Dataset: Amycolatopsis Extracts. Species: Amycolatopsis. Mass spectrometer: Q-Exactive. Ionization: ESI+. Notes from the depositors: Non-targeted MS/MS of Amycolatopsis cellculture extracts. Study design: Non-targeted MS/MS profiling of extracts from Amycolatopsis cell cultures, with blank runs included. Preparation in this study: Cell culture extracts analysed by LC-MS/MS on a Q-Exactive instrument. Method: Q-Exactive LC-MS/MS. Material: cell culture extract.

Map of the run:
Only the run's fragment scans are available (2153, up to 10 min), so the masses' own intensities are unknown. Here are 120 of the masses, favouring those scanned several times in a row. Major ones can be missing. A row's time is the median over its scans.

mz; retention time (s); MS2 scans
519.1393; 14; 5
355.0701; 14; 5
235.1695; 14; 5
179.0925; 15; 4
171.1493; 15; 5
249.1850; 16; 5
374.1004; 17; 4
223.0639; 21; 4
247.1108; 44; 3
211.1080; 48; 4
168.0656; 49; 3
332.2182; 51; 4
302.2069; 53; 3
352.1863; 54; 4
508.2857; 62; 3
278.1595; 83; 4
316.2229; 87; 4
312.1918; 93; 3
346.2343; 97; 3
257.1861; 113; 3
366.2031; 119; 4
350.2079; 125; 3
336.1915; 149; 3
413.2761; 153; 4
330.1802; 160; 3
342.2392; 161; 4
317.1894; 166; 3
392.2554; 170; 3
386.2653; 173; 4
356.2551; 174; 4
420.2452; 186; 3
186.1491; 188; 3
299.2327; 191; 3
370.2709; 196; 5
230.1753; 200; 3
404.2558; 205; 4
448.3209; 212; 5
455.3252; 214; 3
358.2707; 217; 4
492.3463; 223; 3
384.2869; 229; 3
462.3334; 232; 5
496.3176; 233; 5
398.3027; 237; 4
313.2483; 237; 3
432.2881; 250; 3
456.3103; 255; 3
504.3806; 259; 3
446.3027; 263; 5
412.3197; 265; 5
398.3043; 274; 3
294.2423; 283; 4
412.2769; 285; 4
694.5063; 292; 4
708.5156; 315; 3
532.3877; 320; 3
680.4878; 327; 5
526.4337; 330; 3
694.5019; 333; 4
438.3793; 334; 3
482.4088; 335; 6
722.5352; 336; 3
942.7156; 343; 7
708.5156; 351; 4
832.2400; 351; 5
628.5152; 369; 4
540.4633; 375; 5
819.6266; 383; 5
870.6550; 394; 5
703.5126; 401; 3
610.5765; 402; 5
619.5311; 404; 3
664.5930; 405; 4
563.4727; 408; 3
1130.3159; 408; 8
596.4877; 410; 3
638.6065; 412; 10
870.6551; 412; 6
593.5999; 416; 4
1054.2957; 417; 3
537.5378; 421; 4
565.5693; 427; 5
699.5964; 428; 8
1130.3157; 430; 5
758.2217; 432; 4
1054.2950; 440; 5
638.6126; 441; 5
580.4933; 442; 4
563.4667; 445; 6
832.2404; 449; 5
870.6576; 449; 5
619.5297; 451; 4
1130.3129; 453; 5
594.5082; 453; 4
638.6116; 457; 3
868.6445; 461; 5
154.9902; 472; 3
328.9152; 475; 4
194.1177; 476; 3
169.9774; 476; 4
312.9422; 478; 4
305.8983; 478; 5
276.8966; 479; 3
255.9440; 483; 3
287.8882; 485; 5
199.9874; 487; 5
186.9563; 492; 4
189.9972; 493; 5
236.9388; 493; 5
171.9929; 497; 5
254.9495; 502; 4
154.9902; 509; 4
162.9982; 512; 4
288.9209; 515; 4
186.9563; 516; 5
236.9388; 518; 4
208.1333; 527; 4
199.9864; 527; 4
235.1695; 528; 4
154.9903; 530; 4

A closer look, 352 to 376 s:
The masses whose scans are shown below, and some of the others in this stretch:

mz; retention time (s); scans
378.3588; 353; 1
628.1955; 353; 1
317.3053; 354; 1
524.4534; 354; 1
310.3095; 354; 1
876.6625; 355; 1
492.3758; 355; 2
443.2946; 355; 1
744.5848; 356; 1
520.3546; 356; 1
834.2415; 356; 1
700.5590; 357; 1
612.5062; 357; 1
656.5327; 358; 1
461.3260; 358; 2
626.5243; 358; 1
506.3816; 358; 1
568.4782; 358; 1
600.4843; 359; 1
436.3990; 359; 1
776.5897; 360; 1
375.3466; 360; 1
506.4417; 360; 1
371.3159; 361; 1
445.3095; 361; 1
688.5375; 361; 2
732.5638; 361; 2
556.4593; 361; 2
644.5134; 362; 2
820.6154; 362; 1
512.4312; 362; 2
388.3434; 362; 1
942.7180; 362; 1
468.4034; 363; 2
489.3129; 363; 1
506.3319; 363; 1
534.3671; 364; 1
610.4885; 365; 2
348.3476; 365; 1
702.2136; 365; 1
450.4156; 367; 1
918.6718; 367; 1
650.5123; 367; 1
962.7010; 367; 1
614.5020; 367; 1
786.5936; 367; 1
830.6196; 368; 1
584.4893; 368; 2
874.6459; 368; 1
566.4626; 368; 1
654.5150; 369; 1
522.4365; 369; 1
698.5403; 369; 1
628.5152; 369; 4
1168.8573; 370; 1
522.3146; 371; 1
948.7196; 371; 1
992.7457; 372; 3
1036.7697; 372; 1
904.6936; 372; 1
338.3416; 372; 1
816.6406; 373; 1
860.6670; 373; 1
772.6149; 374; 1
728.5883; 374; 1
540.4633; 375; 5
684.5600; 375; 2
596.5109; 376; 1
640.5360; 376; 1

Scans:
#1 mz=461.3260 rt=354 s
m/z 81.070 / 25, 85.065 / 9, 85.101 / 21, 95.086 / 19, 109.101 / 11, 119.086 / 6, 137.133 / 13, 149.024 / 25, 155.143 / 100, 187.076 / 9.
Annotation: Composition C28H45O5+; not identified further. Another ion of the same compound would help confirm this. (p = 0.93).
Assigned peaks:
- 81.070 C6H9+
- 85.065 C5H9O+
- 85.101 C6H13+
- 95.086 C7H11+
- 109.101 C8H13+
- 119.086 C9H11+
- 137.133 C10H17+
- 149.024 C8H5O3+
- 155.143 C10H19O+
- 187.076 C12H11O2+

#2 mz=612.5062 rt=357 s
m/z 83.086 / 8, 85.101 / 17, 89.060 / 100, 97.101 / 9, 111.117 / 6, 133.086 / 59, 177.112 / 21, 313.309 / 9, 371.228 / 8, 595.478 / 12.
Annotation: [M+NH4]+ of C32H66O9; a weak lead is CCCCCCCCCCCCCCCCOCCOCCOCCOCCOCCOCCOCCOCCO or something close to it. (p = 0.54).
Assigned peaks:
- 83.086 C6H11+
- 85.101 C6H13+
- 97.101 C7H13+
- 111.117 C8H15+
- 313.309 C20H41O2+
- 371.228 C16H35O9+
- 595.478 C32H67O9+ (NH3 lost)

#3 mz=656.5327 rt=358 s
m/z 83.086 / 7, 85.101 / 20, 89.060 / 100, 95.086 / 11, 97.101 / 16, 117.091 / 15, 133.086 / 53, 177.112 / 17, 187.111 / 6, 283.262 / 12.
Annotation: [M+NH4]+ of C34H70O10; a weak lead is CCCCCCCCCCCCCCCCOCCOCCOCCOCCOCCOCCOCCOCCOCCO or something close to it. (p = 0.63).
Assigned peaks:
- 83.086 C6H11+
- 85.101 C6H13+
- 95.086 C7H11+
- 97.101 C7H13+
- 117.091 C6H13O2+
- 187.111 C13H15O+

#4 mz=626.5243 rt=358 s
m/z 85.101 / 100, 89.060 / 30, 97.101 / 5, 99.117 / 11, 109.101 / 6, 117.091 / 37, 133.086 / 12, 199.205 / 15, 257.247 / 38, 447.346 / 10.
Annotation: Ion formula probably C33H72NO9+. (p = 0.54).
Assigned peaks:
- 85.101 C6H13+
- 97.101 C7H13+
- 99.117 C7H15+
- 109.101 C8H13+
- 117.091 C6H13O2+
- 199.205 C13H27O+
- 257.247 C16H33O2+
Candidates for C33H68O9 [M+NH4]+, with the chance of each:
- 0.08 CCCCCCCCCCOCC(C)OCC(C)OCC(C)OCC(C)OCC(C)OCC(C)OCCOCCOC (in silico)
- 0.04 CCCCCCCCCCOCC(C)OCC(C)OCC(C)OCC(C)OCC(C)OCC(C)OCC(C)OCCO (in silico)
- 0.88 not listed

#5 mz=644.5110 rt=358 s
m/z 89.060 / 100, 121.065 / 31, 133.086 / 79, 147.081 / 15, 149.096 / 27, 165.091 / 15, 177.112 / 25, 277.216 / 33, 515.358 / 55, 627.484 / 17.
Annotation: C36H70NO8+; most likely C36H66O8 as [M+NH4]+. No structure assigned. (p = 0.99).
Assigned peaks:
- 121.065 C8H9O+
- 147.081 C10H11O+
- 149.096 C10H13O+
- 165.091 C10H13O2+
- 277.216 C18H29O2+
- 515.358 C28H51O8+
- 627.484 C36H67O8+ (NH3 lost)
Candidates for C36H66O8 [M+NH4]+, with the chance of each:
- 0.08 CC(C)(C)CC(C)(C)c1ccc(OCCOCCOCCOCCOCCOCCOCCO)c(C(C)(C)CC(C)(C)C)c1 (in silico)
- 0.04 CCCCCCCCOCCOCCOCCOCCOCCOCCOCCOc1ccc(CCCCCCCC)cc1
- 0.03 CCCCCCCCOCCOCCOCCOCCOCCOCCOCCOc1ccc(C(C)(C)CC(C)(C)C)cc1 (in silico)
- 0.85 not listed

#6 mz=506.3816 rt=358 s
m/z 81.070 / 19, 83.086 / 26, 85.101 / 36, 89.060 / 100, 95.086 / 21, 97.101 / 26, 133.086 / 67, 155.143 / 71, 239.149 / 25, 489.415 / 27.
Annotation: Ion formula probably C30H52NO5+. A better scan would help confirm this. (p = 0.79).
Assigned peaks:
- 81.070 C6H9+
- 83.086 C6H11+
- 85.101 C6H13+
- 95.086 C7H11+
- 97.101 C7H13+
- 155.143 C10H19O+

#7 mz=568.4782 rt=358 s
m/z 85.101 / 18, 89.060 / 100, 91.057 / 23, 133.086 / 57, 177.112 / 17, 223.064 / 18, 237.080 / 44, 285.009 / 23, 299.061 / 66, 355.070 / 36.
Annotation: Ion formula probably C30H66NO8+.

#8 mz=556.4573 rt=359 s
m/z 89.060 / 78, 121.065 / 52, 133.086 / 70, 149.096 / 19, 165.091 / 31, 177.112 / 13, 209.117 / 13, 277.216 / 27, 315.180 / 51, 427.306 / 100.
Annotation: C32H62NO6+; most likely C32H58O6 as [M+NH4]+. No structure assigned. (p = 0.99).
Assigned peaks:
- 121.065 C8H9O+
- 149.096 C10H13O+
- 165.091 C10H13O2+
- 209.117 C12H17O3+
- 277.216 C18H29O2+
- 315.180 C16H27O6+
- 427.306 C24H43O6+
Candidates for C32H58O6 [M+NH4]+, with the chance of each:
- 0.06 CC(C)(C)CC(C)(C)c1ccc(OCCOCCOCCOCCOCCO)c(C(C)(C)CC(C)(C)C)c1 (in silico)
- 0.05 CCCCCCCCOCCOCCOCCOCCOCCOc1ccc(C(C)(C)CC(C)(C)C)cc1 (in silico)
- 0.89 not listed

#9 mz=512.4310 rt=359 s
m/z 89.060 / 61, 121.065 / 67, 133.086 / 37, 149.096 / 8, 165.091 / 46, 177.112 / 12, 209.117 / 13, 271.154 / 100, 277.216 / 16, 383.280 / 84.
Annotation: C30H58NO5+; most likely C30H54O5 as [M+NH4]+. No structure assigned. (p = 0.96).
Assigned peaks:
- 121.065 C8H9O+
- 149.096 C10H13O+
- 165.091 C10H13O2+
- 209.117 C12H17O3+
- 271.154 C14H23O5+
- 277.216 C18H29O2+
- 383.280 C22H39O5+
Candidates for C30H54O5 [M+NH4]+, with the chance of each:
- 0.13 CCCCCCCCOCCOCCOCCOCCOc1ccc(C(C)(C)CC(C)(C)C)cc1 (in silico)
- 0.87 not listed

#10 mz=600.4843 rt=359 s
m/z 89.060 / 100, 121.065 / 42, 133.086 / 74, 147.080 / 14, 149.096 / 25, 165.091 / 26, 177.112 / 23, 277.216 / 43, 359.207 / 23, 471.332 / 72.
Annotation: C34H66NO7+; most likely C34H62O7 as [M+NH4]+. No structure assigned. (p = 0.99).
Assigned peaks:
- 121.065 C8H9O+
- 147.080 C10H11O+
- 149.096 C10H13O+
- 165.091 C10H13O2+
- 277.216 C18H29O2+
- 359.207 C18H31O7+
- 471.332 C26H47O7+
Candidates for C34H62O7 [M+NH4]+, with the chance of each:
- 0.06 CC(C)(C)CC(C)(C)c1ccc(OCCOCCOCCOCCOCCOCCO)c(C(C)(C)CC(C)(C)C)c1 (in silico)
- 0.05 CCCCCCCCOCCOCCOCCOCCOCCOCCOc1ccc(C(C)(C)CC(C)(C)C)cc1 (in silico)
- 0.89 not listed

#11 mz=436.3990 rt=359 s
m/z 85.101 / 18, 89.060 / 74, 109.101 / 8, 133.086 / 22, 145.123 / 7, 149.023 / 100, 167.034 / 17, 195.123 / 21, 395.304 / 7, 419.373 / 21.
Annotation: C24H54NO5+; most likely C24H50O5 as [M+NH4]+. No structure assigned. (p = 0.98).
Assigned peaks:
- 85.101 C6H13+
- 109.101 C8H13+
- 145.123 C8H17O2+
- 195.123 C8H19O5+
- 419.373 C24H51O5+ (NH3 lost)
Candidates for C24H50O5 [M+NH4]+, with the chance of each:
- 0.45 2-[2-[2-(2-hexadecoxyethoxy)ethoxy]ethoxy]ethanol, CCCCCCCCCCCCCCCCOCCOCCOCCOCCO
- 0.55 not listed

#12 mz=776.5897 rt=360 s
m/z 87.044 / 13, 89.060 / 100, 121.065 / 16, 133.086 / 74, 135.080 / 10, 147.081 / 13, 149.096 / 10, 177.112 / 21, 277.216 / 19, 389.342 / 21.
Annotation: C42H82NO11+; most likely C42H78O11 as [M+NH4]+. No structure assigned. (p = 0.75).
Assigned peaks:
- 87.044 C4H7O2+
- 121.065 C8H9O+
- 135.080 C9H11O+
- 147.081 C10H11O+
- 149.096 C10H13O+
- 277.216 C18H29O2+
- 389.342 C26H45O2+

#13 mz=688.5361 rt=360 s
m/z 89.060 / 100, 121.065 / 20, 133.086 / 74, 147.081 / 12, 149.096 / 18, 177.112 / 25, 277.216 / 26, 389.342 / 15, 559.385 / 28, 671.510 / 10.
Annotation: Composition C38H74NO9+; not identified further. (p = 0.94).
Assigned peaks:
- 121.065 C8H9O+
- 147.081 C10H11O+
- 149.096 C10H13O+
- 277.216 C18H29O2+
- 559.385 C30H55O9+
- 671.510 C38H71O9+ (NH3 lost)

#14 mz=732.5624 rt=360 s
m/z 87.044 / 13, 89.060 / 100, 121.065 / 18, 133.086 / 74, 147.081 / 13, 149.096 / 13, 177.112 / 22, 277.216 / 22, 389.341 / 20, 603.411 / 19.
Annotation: Composition C40H78NO10+; not identified further. (p = 0.97).
Assigned peaks:
- 87.044 C4H7O2+
- 121.065 C8H9O+
- 147.081 C10H11O+
- 149.096 C10H13O+
- 277.216 C18H29O2+
- 389.341 C26H45O2+
- 603.411 C32H59O10+

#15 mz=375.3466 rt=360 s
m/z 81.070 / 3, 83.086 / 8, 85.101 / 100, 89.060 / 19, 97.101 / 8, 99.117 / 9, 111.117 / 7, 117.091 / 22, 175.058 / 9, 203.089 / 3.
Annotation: C22H47O4+; most likely C22H46O4 as [M+H]+. No structure assigned. (p = 0.98).
Assigned peaks:
- 83.086 C6H11+
- 85.101 C6H13+
- 97.101 C7H13+
- 99.117 C7H15+
- 111.117 C8H15+
- 117.091 C6H13O2+
Candidates for C22H46O4 [M+H]+, with the chance of each:
- 0.18 2-[2-(2-hexadecoxyethoxy)ethoxy]ethanol, CCCCCCCCCCCCCCCCOCCOCCOCCO
- 0.13 CCCCCCCCCCCCCOCC(C)OCC(C)OCC(C)O (in silico)
- 0.03 1-(2-hexyldecoxy)-3-(2-hydroxypropoxy)propan-2-ol, CCCCCCCCC(CCCCCC)COCC(O)COCC(C)O
- 0.66 not listed

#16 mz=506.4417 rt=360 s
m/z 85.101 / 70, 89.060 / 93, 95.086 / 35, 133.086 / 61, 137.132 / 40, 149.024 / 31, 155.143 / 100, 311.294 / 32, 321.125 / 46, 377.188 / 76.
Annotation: [M+NH4]+ of C28H56O6; a weak lead is CCCCCCCCC=CCCCCCCCCOCCOCCOCCOCCOCCO or something close to it. (p = 0.56).
Assigned peaks:
- 85.101 C6H13+
- 95.086 C7H11+
- 137.132 C10H17+
- 155.143 C10H19O+

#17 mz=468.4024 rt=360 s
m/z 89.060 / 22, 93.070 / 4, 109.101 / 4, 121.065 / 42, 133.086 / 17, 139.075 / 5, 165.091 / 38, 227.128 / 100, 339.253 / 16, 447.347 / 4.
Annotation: Ion formula probably C28H54NO4+. (p = 0.81).
Assigned peaks:
- 93.070 C7H9+
- 109.101 C8H13+
- 121.065 C8H9O+
- 139.075 C8H11O2+
- 165.091 C10H13O2+
- 227.128 C12H19O4+
- 339.253 C20H35O4+

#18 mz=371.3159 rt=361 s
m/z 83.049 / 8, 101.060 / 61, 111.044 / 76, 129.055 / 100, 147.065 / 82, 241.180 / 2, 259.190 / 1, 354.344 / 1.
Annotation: Di(2-ethylhexyl) adipate, C22H42O4, [M+H]+, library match (level 2). SMILES C(CC)(CCCC)COC(=O)CCCCC(=O)OCC(CC)CCCC.
Assigned peaks:
- 83.049 C5H7O+
- 101.060 C5H9O2+
- 111.044 C6H7O2+
- 129.055 C6H9O3+
- 147.065 C6H11O4+
- 241.180 C14H25O3+ (piece *C(=O)CCCCC(=O)OCC(CC)CCCC)
- 259.190 C14H27O4+ (piece *OC(=O)CCCCC(=O)OCC(CC)CCCC)

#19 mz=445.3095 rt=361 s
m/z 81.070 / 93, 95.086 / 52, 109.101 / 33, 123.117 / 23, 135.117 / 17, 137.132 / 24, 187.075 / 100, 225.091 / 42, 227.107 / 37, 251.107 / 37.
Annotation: [M+H]+ of C31H40O2; probably Menaquinone-4, CC(C)=CCCC(C)=CCCC(C)=CCCC(C)=CCC1=C(C)C(=O)c2ccccc2C1=O or a near isomer. (p = 0.83). Likely class: Prenol lipids.
Assigned peaks:
- 81.070 C6H9+
- 95.086 C7H11+
- 109.101 C8H13+
- 123.117 C9H15+
- 135.117 C10H15+
- 137.132 C10H17+
- 187.075 C12H11O2+
- 225.091 C15H13O2+
- 227.107 C15H15O2+
- 251.107 C17H15O2+
Candidates for C31H40O2 [M+H]+, with the chance of each:
- 0.25 Menaquinone-4, CC(C)=CCCC(C)=CCCC(C)=CCCC(C)=CCC1=C(C)C(=O)c2ccccc2C1=O
- 0.04 CC(C)=CCCC(C)=CCCC(C)=CCCC1(C)C=Cc2c(C)c(O)c3ccccc3c2O1
- 0.71 not listed

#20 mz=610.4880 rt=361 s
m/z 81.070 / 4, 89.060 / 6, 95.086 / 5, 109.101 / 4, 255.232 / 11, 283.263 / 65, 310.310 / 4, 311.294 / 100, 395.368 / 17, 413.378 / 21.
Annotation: [M+NH4]+ of C32H64O9; a weak lead is CCCCCCCCCCCCCCCCCCOCCOCCOCCOCCOCCOCCOCC(=O)O or something close to it. A better scan would help confirm this. (p = 0.60).
Assigned peaks:
- 81.070 C6H9+
- 95.086 C7H11+
- 109.101 C8H13+
- 255.232 C16H31O2+
- 283.263 C18H35O2+
- 310.310 C20H40NO+
- 311.294 C20H39O2+

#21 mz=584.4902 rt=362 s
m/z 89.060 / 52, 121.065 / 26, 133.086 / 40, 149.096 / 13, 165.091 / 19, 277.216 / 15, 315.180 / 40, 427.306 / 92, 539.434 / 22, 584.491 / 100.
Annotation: C34H66NO6+; most likely C34H62O6 as [M+NH4]+. No structure assigned. (p = 0.94).
Assigned peaks:
- 121.065 C8H9O+
- 149.096 C10H13O+
- 165.091 C10H13O2+
- 277.216 C18H29O2+
- 315.180 C16H27O6+
- 427.306 C24H43O6+
- 539.434 C32H59O6+ (C2H7N lost)
- 584.491 precursor

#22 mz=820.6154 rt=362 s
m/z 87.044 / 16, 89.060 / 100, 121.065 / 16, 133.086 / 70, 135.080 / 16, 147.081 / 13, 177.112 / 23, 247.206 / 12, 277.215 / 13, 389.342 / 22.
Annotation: C44H86NO12+; most likely C44H82O12 as [M+NH4]+. No structure assigned. (p = 0.77).
Assigned peaks:
- 87.044 C4H7O2+
- 121.065 C8H9O+
- 135.080 C9H11O+
- 147.081 C10H11O+
- 247.206 C17H27O+
- 277.215 C18H29O2+
- 389.342 C26H45O2+
Candidates for C44H82O12 [M+NH4]+, with the chance of each:
- 0.10 CC(C)(C)CC(C)(C)c1ccc(OCCOCCOCCOCCOCCOCCOCCOCCOCCOCCOCCO)c(C(C)(C)CC(C)(C)C)c1 (in silico)
- 0.90 not listed

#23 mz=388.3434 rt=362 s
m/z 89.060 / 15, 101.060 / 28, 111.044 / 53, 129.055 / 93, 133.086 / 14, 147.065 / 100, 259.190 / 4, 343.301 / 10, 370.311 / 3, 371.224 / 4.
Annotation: Elutes with scan 18, and the two masses fit one molecule, C22H42O4, as [M+H]+ there and [M+NH4]+ here. C22H42O4, seen as [M+NH4]+; assigned to Di(2-ethylhexyl) adipate, CCCCC(CC)COC(=O)CCCCC(=O)OCC(CC)CCCC. (p = 0.91). Likely class: Fatty Acyls.
Assigned peaks:
- 101.060 C5H9O2+
- 111.044 C6H7O2+
- 129.055 C6H9O3+
- 147.065 C6H11O4+
Candidates for C22H42O4 [M+NH4]+, with the chance of each:
- 0.91 Di(2-ethylhexyl) adipate, CCCCC(CC)COC(=O)CCCCC(=O)OCC(CC)CCCC
- 0.09 not listed

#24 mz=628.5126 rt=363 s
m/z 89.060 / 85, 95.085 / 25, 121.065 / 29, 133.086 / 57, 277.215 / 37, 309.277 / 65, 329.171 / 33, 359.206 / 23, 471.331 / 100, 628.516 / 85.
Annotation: Ion formula probably C36H70NO7+. (p = 0.65).
Assigned peaks:
- 95.085 C7H11+
- 121.065 C8H9O+
- 277.215 C18H29O2+
- 309.277 C20H37O2+
- 359.206 C18H31O7+
- 471.331 C26H47O7+
- 628.516 precursor
Candidates for C36H66O7 [M+NH4]+, with the chance of each:
- 0.10 CCCCCCCCCCOCCOCCOCCOCCOCCOCCOc1ccc(CCCCCCCC)cc1
- 0.90 not listed

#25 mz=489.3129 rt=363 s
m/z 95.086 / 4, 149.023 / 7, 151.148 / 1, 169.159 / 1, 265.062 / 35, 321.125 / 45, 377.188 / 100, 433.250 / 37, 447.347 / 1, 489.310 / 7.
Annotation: C29H46O4P+; most likely C29H45O4P as [M+H]+. No structure assigned. (p = 0.94). Likely class: Organic phosphoric acids and derivatives.
Assigned peaks:
- 265.062 C13H14O4P+
- 321.125 C17H22O4P+
- 377.188 C21H30O4P+
- 433.250 C25H38O4P+ (C4H8 lost)
- 489.310 precursor

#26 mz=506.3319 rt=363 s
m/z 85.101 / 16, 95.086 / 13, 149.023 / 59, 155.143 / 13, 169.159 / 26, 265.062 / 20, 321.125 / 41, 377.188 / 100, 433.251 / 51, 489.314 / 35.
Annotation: By mass alone: 155.143 C10H19O+, 95.086 C7H11+, 85.101 C6H13+.

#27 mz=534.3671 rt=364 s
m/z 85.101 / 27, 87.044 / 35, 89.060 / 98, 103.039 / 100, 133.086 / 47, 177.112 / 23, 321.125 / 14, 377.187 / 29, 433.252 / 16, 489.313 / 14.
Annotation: By mass alone: 103.039 C4H7O3+, 89.060 C4H9O2+, 87.044 C4H7O2+, 85.101 C6H13+. Often a marker: 89.060 (polyethylene glycol unit); isomers are possible.

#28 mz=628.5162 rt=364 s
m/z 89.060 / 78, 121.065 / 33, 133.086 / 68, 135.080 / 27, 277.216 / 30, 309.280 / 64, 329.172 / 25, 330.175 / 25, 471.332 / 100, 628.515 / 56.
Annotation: Ion formula probably C36H70NO7+. (p = 0.65).
Assigned peaks:
- 121.065 C8H9O+
- 135.080 C9H11O+
- 277.216 C18H29O2+
- 309.280 C20H37O2+
- 471.332 C26H47O7+
- 628.515 precursor
Candidates for C36H66O7 [M+NH4]+, with the chance of each:
- 0.10 CCCCCCCCCCOCCOCCOCCOCCOCCOCCOc1ccc(CCCCCCCC)cc1
- 0.90 not listed

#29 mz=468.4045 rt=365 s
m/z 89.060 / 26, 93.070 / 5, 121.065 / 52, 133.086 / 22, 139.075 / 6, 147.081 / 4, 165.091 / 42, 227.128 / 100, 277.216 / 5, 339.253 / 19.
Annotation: Ion formula probably C28H54NO4+. (p = 0.81).
Assigned peaks:
- 93.070 C7H9+
- 121.065 C8H9O+
- 139.075 C8H11O2+
- 147.081 C10H11O+
- 165.091 C10H13O2+
- 227.128 C12H19O4+
- 339.253 C20H35O4+

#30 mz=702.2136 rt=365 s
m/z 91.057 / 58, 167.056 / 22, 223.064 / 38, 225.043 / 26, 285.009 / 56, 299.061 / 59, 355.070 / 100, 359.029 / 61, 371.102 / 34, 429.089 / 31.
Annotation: Reads as siloxane background ion. (p = 0.95)

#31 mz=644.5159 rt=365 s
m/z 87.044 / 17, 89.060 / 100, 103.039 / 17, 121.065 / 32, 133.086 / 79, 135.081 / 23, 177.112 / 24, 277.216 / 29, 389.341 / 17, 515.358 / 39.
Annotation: By mass alone: 103.039 C4H7O3+, 89.060 C4H9O2+, 87.044 C4H7O2+. Often a marker: 89.060 (polyethylene glycol unit); isomers are possible.

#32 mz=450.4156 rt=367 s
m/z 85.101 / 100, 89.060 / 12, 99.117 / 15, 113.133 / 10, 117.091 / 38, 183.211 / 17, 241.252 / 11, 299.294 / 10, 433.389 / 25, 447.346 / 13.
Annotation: C25H56NO5+; most likely C25H52O5 as [M+NH4]+. No structure assigned. (p = 0.96).
Assigned peaks:
- 85.101 C6H13+
- 99.117 C7H15+
- 113.133 C8H17+
- 117.091 C6H13O2+
- 183.211 C13H27+
- 241.252 C16H33O+
- 433.389 C25H53O5+ (NH3 lost)
Candidates for C25H52O5 [M+NH4]+, with the chance of each:
- 0.17 CCCCCCCCCCCCCOCC(C)OCC(C)OCC(C)OCC(C)O (in silico)
- 0.03 CC(C)CCCCCCCCCCOCC(C)OCC(C)OCC(C)OCC(C)O (in silico)
- 0.80 not listed

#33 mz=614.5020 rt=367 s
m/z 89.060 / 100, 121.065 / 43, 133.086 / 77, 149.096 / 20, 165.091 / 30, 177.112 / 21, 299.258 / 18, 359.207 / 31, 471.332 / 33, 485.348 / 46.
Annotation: By mass alone: 149.096 C10H13O+, 89.060 C4H9O2+. Often a marker: 89.060 (polyethylene glycol unit); isomers are possible. Ranked ion formulas (unconfirmed): C35H68NO7+, score 0.41.

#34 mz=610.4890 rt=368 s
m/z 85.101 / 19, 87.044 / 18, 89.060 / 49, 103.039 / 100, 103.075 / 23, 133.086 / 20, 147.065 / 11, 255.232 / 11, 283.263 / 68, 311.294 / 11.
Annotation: [M+NH4]+ of C32H64O9; a weak lead is CCCCCCCCCCCCCCCCCCOCCOCCOCCOCCOCCOCCOCC(=O)O or something close to it. (p = 0.65). Likely class: Carboxylic acids and derivatives.
Assigned peaks:
- 85.101 C6H13+
- 87.044 C4H7O2+
- 103.039 C4H7O3+
- 103.075 C5H11O2+
- 147.065 C6H11O4+
- 255.232 C16H31O2+
- 283.263 C18H35O2+
- 311.294 C20H39O2+

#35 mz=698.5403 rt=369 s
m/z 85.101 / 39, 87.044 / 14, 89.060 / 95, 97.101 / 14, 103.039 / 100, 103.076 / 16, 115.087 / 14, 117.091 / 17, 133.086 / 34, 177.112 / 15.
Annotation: C36H76NO11+; most likely C36H72O11 as [M+NH4]+. No structure assigned. (p = 0.98). Likely class: Carboxylic acids and derivatives.
Assigned peaks:
- 85.101 C6H13+
- 87.044 C4H7O2+
- 89.060 C4H9O2+
- 97.101 C7H13+
- 103.039 C4H7O3+
- 103.076 C5H11O2+
- 117.091 C6H13O2+
- 133.086 C6H13O3+
- 177.112 C8H17O4+
Candidates for C36H72O11 [M+NH4]+, with the chance of each:
- 0.49 CCCCCCCCCCCCCCCCCCOCCOCCOCCOCCOCCOCCOCCOCCOCC(=O)O
- 0.51 not listed

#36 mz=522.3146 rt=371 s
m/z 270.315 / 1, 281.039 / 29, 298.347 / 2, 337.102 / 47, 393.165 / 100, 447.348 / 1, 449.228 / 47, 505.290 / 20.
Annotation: Ranked ion formulas (unconfirmed): C39H40N+, score 0.52; C25H45N3NaO7+, score 0.19. Assuming C39H40N+: peaks explained: 505.290 C39H37+, 449.228 C35H29+, 393.165 C31H21+.

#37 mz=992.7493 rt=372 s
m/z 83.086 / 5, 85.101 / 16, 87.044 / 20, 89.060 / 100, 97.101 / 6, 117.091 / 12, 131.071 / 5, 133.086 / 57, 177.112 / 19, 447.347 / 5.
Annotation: [M+NH4]+ of C50H102O17; a weak lead is CCCCCCCCCCCCCCCCCCOCCOCCOCCOCCOCCOCCOCCOCCOCCOCCOCCOCCOCCOCCOCCOCCO or something close to it. (p = 0.53).
Assigned peaks:
- 83.086 C6H11+
- 85.101 C6H13+
- 87.044 C4H7O2+
- 89.060 C4H9O2+
- 97.101 C7H13+
- 117.091 C6H13O2+
- 131.071 C6H11O3+
- 133.086 C6H13O3+
- 177.112 C8H17O4+
- 447.347 C28H47O4+

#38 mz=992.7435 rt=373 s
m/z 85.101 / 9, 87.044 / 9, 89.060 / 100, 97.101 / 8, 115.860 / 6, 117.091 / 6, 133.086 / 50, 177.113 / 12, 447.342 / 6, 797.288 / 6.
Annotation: [M+NH4]+ of C50H102O17; a weak lead is CCCCCCCCCCCCCCCCCCOCCOCCOCCOCCOCCOCCOCCOCCOCCOCCOCCOCCOCCOCCOCCOCCO or something close to it. (p = 0.50).
Assigned peaks:
- 85.101 C6H13+
- 87.044 C4H7O2+
- 89.060 C4H9O2+
- 97.101 C7H13+
- 117.091 C6H13O2+
- 133.086 C6H13O3+
- 177.113 C8H17O4+

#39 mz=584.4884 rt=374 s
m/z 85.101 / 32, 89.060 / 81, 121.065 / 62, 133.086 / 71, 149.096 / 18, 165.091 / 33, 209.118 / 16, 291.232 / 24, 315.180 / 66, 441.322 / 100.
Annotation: C34H66NO6+; most likely C34H62O6 as [M+NH4]+. No structure assigned. (p = 0.93).
Assigned peaks:
- 85.101 C6H13+
- 121.065 C8H9O+
- 149.096 C10H13O+
- 165.091 C10H13O2+
- 209.118 C12H17O3+
- 291.232 C19H31O2+
- 315.180 C16H27O6+
- 441.322 C25H45O6+

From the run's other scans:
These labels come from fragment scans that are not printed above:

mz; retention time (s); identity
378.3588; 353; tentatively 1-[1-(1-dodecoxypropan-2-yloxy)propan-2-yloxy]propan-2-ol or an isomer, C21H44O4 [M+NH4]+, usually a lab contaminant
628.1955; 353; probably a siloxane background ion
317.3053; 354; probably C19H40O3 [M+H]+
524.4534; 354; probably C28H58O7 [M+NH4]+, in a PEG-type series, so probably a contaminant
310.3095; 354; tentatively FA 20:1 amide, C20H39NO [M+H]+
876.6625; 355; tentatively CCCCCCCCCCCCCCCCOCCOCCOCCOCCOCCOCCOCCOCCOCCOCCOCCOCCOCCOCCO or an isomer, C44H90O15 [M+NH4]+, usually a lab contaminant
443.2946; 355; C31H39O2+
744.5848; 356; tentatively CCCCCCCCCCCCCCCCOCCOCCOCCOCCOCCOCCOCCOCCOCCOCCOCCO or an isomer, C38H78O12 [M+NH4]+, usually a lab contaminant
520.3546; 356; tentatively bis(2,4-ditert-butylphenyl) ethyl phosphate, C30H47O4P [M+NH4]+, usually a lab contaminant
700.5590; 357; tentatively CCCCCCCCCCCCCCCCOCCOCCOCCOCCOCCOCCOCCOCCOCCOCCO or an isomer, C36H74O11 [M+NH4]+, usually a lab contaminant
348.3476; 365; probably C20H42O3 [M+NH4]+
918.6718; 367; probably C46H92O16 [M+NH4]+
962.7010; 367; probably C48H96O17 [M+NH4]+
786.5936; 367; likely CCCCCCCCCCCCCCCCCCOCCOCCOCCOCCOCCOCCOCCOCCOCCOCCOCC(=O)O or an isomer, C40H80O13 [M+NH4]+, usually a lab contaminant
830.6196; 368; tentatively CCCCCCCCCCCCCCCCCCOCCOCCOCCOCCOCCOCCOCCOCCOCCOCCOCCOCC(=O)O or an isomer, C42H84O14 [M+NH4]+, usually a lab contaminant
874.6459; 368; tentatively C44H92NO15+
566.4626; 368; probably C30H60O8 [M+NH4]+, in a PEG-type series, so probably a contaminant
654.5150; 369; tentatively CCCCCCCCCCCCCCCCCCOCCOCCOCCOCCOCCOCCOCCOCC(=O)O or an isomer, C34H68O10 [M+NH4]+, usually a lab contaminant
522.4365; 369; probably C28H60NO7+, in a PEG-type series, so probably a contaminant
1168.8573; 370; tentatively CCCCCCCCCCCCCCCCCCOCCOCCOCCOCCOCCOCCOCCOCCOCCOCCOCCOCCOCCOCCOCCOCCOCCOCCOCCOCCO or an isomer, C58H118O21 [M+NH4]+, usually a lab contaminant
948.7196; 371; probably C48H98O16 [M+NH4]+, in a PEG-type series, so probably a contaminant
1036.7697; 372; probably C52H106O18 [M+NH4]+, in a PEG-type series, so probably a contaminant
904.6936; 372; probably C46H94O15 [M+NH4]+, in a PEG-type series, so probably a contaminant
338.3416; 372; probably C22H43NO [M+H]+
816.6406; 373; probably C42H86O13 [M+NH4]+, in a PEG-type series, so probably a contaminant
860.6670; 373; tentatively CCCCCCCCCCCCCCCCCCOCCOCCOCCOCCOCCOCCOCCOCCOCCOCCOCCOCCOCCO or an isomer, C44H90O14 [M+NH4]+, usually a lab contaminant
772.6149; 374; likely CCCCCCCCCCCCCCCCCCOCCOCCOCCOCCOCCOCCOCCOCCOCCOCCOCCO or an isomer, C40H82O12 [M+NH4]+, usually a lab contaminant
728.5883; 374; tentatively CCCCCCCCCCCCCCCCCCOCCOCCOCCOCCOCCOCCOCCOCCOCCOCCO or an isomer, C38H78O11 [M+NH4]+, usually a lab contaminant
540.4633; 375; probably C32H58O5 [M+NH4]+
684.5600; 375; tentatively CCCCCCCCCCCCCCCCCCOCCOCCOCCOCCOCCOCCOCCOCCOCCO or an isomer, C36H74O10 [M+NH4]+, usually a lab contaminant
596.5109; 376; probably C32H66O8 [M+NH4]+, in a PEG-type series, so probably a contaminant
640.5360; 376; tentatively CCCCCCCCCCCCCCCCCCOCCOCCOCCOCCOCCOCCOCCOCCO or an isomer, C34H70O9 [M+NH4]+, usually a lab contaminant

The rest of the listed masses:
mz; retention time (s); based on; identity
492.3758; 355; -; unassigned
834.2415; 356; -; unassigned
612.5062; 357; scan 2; tentatively CCCCCCCCCCCCCCCCOCCOCCOCCOCCOCCOCCOCCOCCO or an isomer, C32H66O9 [M+NH4]+, usually a lab contaminant
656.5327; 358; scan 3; tentatively CCCCCCCCCCCCCCCCOCCOCCOCCOCCOCCOCCOCCOCCOCCO or an isomer, C34H70O10 [M+NH4]+, usually a lab contaminant
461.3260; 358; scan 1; probably C28H45O5+
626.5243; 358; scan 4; tentatively C33H72NO9+
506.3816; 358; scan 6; tentatively C30H52NO5+
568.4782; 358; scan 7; tentatively C30H66NO8+, in a PEG-type series, so probably a contaminant
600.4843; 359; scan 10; probably C34H62O7 [M+NH4]+
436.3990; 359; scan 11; probably C24H50O5 [M+NH4]+
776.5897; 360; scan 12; probably C42H78O11 [M+NH4]+
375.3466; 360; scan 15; probably C22H46O4 [M+H]+
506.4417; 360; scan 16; tentatively CCCCCCCCC=CCCCCCCCCOCCOCCOCCOCCOCCO or an isomer, C28H56O6 [M+NH4]+, usually a lab contaminant
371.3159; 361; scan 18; putatively Di(2-ethylhexyl) adipate, C22H42O4 [M+H]+, usually a lab contaminant
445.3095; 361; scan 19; likely Menaquinone-4 or an isomer, C31H40O2 [M+H]+
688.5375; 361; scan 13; C38H74NO9+
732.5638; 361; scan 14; C40H78NO10+
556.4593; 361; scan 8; probably C32H58O6 [M+NH4]+
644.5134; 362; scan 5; probably C36H66O8 [M+NH4]+
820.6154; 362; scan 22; probably C44H82O12 [M+NH4]+
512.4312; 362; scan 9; probably C30H54O5 [M+NH4]+
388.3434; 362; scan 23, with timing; probably [M+NH4]+ of the molecule that gives 371.3159 (putatively Di(2-ethylhexyl) adipate), usually a lab contaminant
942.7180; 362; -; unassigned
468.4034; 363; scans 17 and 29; tentatively C28H54NO4+
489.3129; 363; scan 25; probably C29H45O4P [M+H]+
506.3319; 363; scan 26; unassigned
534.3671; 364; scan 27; unassigned
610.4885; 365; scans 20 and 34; tentatively CCCCCCCCCCCCCCCCCCOCCOCCOCCOCCOCCOCCOCC(=O)O or an isomer, C32H64O9 [M+NH4]+, usually a lab contaminant
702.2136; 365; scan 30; probably a siloxane background ion
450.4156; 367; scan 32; probably C25H52O5 [M+NH4]+
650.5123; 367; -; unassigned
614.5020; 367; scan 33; unassigned
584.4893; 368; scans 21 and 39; probably C34H62O6 [M+NH4]+
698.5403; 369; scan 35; probably C36H72O11 [M+NH4]+, in a PEG-type series, so probably a contaminant
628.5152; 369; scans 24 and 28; tentatively C36H70NO7+
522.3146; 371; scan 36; unassigned
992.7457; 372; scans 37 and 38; tentatively CCCCCCCCCCCCCCCCCCOCCOCCOCCOCCOCCOCCOCCOCCOCCOCCOCCOCCOCCOCCOCCOCCO or an isomer, C50H102O17 [M+NH4]+, usually a lab contaminant

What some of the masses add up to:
- At 361 s, 2 masses probably come from one molecule, putatively Di(2-ethylhexyl) adipate (C22H42O4), usually a lab contaminant: 371.3159 [M+H]+ and 388.3434 [M+NH4]+.